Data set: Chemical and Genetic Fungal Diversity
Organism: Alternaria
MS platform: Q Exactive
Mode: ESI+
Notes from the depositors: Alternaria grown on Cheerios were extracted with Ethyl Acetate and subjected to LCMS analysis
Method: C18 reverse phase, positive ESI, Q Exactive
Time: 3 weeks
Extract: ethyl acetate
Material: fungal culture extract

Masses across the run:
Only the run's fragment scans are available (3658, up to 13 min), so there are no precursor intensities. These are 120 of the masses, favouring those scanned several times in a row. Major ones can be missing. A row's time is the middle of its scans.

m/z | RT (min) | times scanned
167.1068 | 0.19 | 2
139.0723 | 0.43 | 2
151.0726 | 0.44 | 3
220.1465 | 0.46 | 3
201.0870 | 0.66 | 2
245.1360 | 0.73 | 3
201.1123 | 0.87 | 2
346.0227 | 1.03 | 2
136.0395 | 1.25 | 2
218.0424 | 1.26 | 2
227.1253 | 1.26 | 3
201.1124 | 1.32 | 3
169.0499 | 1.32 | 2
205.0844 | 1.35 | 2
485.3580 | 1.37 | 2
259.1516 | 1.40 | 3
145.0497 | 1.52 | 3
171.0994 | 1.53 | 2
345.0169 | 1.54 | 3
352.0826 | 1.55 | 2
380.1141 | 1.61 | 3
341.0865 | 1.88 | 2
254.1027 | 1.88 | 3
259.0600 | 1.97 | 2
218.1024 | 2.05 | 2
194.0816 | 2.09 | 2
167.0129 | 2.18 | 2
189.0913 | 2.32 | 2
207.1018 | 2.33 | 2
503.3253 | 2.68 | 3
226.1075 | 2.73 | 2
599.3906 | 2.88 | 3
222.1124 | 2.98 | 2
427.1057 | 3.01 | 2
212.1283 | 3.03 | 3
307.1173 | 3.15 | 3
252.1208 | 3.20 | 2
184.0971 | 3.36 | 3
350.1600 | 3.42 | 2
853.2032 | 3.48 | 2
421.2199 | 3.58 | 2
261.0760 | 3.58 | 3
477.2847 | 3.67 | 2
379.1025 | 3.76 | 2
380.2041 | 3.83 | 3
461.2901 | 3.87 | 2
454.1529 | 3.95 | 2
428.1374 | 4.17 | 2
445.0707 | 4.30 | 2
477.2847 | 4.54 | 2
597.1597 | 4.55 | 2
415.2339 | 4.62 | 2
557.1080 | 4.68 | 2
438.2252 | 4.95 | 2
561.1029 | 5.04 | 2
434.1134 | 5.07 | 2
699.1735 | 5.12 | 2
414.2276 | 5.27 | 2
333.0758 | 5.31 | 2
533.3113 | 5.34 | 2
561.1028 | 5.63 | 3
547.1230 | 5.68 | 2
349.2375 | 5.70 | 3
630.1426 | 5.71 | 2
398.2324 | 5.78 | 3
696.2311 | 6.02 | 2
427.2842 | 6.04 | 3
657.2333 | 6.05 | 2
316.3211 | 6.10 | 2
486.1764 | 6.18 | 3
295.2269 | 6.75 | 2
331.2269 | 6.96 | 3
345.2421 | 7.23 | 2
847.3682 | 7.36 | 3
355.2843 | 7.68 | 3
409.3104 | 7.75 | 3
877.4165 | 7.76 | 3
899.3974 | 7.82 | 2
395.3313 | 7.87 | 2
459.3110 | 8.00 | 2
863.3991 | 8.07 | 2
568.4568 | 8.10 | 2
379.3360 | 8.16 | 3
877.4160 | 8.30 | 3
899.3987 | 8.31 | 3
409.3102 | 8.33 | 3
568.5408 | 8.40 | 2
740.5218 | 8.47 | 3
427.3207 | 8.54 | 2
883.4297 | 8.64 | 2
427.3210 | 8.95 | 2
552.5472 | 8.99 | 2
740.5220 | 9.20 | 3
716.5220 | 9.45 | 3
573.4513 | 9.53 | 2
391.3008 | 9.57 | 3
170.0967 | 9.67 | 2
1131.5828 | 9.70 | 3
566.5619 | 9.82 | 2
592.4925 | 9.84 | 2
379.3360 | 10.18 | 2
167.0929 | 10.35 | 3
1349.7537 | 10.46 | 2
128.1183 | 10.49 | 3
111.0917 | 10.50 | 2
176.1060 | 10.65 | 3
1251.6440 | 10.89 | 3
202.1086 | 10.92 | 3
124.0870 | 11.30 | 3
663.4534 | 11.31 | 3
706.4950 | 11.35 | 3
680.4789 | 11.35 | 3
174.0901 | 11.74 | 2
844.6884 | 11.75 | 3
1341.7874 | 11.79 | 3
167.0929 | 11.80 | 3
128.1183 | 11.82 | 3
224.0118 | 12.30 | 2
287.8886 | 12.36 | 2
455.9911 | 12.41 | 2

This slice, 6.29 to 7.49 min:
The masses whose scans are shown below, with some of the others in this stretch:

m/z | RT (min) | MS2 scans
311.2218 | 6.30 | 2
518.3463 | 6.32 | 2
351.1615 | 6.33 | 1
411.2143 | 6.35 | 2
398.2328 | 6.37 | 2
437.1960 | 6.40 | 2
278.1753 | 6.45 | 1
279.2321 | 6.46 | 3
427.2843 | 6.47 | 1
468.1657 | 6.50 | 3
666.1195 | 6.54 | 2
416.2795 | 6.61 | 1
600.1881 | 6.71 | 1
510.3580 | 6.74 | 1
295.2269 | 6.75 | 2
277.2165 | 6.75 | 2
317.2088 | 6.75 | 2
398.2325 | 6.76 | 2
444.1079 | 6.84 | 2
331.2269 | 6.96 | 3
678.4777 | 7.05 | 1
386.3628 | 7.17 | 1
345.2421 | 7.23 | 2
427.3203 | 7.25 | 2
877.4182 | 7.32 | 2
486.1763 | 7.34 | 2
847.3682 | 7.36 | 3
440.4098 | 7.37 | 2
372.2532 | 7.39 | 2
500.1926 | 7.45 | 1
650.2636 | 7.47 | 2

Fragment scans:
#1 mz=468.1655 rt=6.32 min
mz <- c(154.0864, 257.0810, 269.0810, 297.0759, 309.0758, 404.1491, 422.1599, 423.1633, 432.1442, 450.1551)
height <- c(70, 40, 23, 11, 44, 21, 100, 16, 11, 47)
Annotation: Composition C25H26NO8+; not identified further. Estimated probability 0.99.
Peak assignments:
  154.0864: C8H12NO2+
  257.0810: C15H13O4+
  269.0810: C16H13O4+
  297.0759: C17H13O5+
  309.0758: C18H13O5+
  404.1491: C24H22NO5+
  422.1599: C24H24NO6+
  432.1442: C25H22NO6+
  450.1551: C25H24NO7+

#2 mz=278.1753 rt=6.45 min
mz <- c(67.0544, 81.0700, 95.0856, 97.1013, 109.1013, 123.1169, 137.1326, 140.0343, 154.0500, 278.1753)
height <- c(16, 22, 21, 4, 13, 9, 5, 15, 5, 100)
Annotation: Ion C16H24NO3+, likely [M+H]+ of C16H23NO3; structure open. Estimated probability 0.98.
Ranked candidates for C16H23NO3 [M+H]+:
  Cordypyridone B, C=CC1(C)CC(C)CC(C)C1c1c(O)ccn(O)c1=O (0.18)
  CC1CC(C)C2c3c(ccn(O)c3=O)OC(C)C2(C)C1 (0.08)
  Asperpyridone A, COn1ccc2c(c1=O)C1C(C)CC(C)CC1C(C)O2 (0.04)
  Hypocrellutin A, CC1CC(C)C2c3c(ccn(O)c3=O)OC(C)(C1)C2C (0.04)
  Methyl pyridoxatin, C=CC1CC(C)CC(C)C1c1c(O)ccn(OC)c1=O (0.03)
  none of these (0.63)
Peak assignments:
  67.0544: C5H7+
  81.0700: C6H9+
  95.0856: C7H11+
  97.1013: C7H13+
  109.1013: C8H13+
  123.1169: C9H15+
  137.1326: C10H17+
  140.0343: C6H6NO3+
  154.0500: C7H8NO3+
  278.1753: precursor

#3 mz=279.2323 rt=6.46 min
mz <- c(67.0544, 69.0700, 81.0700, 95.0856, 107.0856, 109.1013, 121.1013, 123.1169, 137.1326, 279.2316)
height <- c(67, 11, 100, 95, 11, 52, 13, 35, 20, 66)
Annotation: Composition C18H31O2+; not identified further. Estimated probability 1.00.
Peak assignments:
  67.0544: C5H7+
  69.0700: C5H9+
  81.0700: C6H9+
  95.0856: C7H11+
  107.0856: C8H11+
  109.1013: C8H13+
  121.1013: C9H13+
  123.1169: C9H15+
  137.1326: C10H17+
  279.2316: precursor

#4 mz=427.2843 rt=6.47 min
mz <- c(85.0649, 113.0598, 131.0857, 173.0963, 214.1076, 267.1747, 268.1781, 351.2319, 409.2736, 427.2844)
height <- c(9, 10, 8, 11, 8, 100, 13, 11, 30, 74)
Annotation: Composition C27H39O4+; not identified further. Estimated probability 0.99. Class: Steroids and steroid derivatives.
Peak assignments:
  85.0649: C5H9O+
  113.0598: C6H9O2+
  131.0857: C10H11+
  173.0963: C12H13O+
  267.1747: C19H23O+
  351.2319: C24H31O2+
  409.2736: C27H37O3+
  427.2844: precursor

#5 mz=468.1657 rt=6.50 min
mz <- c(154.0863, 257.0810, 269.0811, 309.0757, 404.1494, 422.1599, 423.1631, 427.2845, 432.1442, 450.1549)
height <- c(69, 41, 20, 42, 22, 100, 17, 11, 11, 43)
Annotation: Ion C25H26NO8+, likely [M+H]+ of C25H25NO8; structure open. Estimated probability 0.94.
Peak assignments:
  154.0863: C8H12NO2+
  257.0810: C15H13O4+
  269.0811: C16H13O4+
  309.0757: C18H13O5+
  404.1494: C24H22NO5+
  422.1599: C24H24NO6+
  432.1442: C25H22NO6+
  450.1549: C25H24NO7+

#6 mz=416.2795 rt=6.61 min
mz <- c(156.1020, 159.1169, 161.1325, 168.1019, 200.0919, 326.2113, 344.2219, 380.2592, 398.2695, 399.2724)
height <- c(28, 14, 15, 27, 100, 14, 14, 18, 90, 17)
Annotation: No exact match. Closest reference: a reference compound, CCC(C)c1c(O)c(C(=O)C2C3C(C)CC(C)CC3C=CC2C2(C)OC2C)c(O)n1C ([M+H]+ 430.2952), shifted by -14.0157 (-CH2). Likely C25H37NO4, observed as [M+H]+. Suggests one CH2 fewer (demethylated form or lower homolog). Treat the relationship as a lead only.
Peak assignments:
  156.1020: C8H14NO2+
  159.1169: C12H15+
  161.1325: C12H17+
  168.1019: C9H14NO2+
  200.0919: C9H14NO4+
  326.2113: C21H28NO2+
  344.2219: C21H30NO3+
  380.2592: C25H34NO2+
  398.2695: C25H36NO3+

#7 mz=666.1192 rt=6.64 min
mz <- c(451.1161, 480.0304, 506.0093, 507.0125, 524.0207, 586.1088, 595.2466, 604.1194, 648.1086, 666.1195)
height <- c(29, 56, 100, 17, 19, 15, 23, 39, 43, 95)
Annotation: Neutral losses: H2O to 648.1086.

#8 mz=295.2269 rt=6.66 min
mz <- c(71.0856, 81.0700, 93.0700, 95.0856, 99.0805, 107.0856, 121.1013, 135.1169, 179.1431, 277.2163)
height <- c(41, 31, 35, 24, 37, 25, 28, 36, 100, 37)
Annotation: C18H30O3, seen as [M+H]+: FA 18:3;O.
Peak assignments:
  71.0856: C5H11+
  81.0700: C6H9+
  93.0700: C7H9+
  95.0856: C7H11+
  99.0805: C6H11O+
  107.0856: C8H11+
  121.1013: C9H13+
  135.1169: C10H15+
  179.1431: C12H19O+
  277.2163: C18H29O2+

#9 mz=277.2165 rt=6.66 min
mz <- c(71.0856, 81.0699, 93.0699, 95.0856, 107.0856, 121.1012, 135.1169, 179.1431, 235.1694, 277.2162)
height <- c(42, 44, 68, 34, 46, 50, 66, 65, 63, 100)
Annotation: Comes out with scan 8, and the two masses fit one molecule, C18H30O3, as [M+H]+ there and [M+H-H2O]+ here. That would make the ion C18H29O2+.
Peak assignments:
  71.0856: C5H11+
  81.0699: C6H9+
  93.0699: C7H9+
  95.0856: C7H11+
  107.0856: C8H11+
  121.1012: C9H13+
  135.1169: C10H15+
  179.1431: C12H19O+
  235.1694: C15H23O2+
  277.2162: precursor

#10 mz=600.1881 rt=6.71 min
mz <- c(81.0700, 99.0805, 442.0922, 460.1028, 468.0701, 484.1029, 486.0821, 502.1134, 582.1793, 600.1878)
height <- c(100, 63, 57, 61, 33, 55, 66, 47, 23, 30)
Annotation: Neutral losses: H2O to 582.1793. Ranked ion formulas (unconfirmed): C33H30NO10+ 0.57. Under C33H30NO10+: assigned ions: 502.1134 C27H20NO9+, 486.0821 C26H16NO9+, 484.1029 C27H18NO8+, 468.0701 C26H14NO8+, 460.1028 C25H18NO8+, 442.0922 C25H16NO7+, 99.0805 C6H11O+, 81.0700 C6H9+.

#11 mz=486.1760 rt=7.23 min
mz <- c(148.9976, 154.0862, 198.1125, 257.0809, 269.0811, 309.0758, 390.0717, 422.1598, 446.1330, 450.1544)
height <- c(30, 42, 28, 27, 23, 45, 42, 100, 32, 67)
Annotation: Ion C25H28NO9+, likely [M+H]+ of C25H27NO9; structure open. Estimated probability 0.84.
Peak assignments:
  154.0862: C8H12NO2+
  198.1125: C10H16NO3+
  257.0809: C15H13O4+
  269.0811: C16H13O4+
  309.0758: C18H13O5+
  422.1598: C24H24NO6+
  450.1544: C25H24NO7+

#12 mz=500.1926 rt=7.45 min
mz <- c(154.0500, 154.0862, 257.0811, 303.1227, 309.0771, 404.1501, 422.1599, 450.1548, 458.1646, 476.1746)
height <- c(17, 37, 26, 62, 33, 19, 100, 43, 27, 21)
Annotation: Ranked ion formulas (unconfirmed): C26H30NO9+ 0.51. Under C26H30NO9+: peaks explained: 450.1548 C25H24NO7+, 422.1599 C24H24NO6+, 404.1501 C24H22NO5+, 309.0771 C18H13O5+, 303.1227 C17H19O5+, 257.0811 C15H13O4+, 154.0862 C8H12NO2+, 154.0500 C7H8NO3+.

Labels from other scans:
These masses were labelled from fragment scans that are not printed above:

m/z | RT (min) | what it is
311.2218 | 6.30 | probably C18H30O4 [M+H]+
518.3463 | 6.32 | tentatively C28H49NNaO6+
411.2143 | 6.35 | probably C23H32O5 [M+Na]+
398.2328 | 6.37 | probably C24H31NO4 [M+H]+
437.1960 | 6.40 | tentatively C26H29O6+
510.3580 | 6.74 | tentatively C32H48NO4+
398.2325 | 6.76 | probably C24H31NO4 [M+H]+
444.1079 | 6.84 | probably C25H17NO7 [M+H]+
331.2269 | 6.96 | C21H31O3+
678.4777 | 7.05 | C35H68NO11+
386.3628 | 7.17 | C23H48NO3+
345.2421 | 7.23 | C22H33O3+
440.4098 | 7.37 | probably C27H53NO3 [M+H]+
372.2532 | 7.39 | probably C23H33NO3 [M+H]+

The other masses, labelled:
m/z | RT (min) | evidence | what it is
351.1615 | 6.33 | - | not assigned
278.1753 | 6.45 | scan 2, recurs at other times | probably C16H23NO3 [M+H]+ (perhaps background, or a peak's tail)
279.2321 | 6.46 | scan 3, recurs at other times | C18H31O2+ (perhaps background, or a peak's tail)
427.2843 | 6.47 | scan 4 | C27H39O4+
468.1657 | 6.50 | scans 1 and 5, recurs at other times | probably C25H25NO8 [M+H]+ (perhaps background, or a peak's tail)
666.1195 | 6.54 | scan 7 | not assigned
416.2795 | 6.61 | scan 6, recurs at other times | probably C25H37NO4 [M+H]+ (perhaps background, or a peak's tail)
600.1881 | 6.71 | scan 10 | not assigned
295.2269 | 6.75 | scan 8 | putatively FA 18:3;O, C18H30O3 [M+H]+
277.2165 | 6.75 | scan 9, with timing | probably [M+H-H2O]+ of the molecule that gives 295.2269 (putatively FA 18:3;O)
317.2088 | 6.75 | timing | probably [M+Na]+ of the molecule that gives 295.2269 (putatively FA 18:3;O)
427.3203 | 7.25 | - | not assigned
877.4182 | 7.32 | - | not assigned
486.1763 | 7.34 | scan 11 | probably C25H27NO9 [M+H]+
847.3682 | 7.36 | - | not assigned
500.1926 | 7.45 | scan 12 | not assigned
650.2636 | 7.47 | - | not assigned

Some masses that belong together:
- At 6.75 min, 3 masses probably come from one molecule, putatively FA 18:3;O (C18H30O3): 295.2269 [M+H]+, 317.2088 [M+Na]+ and 277.2165 [M+H-H2O]+.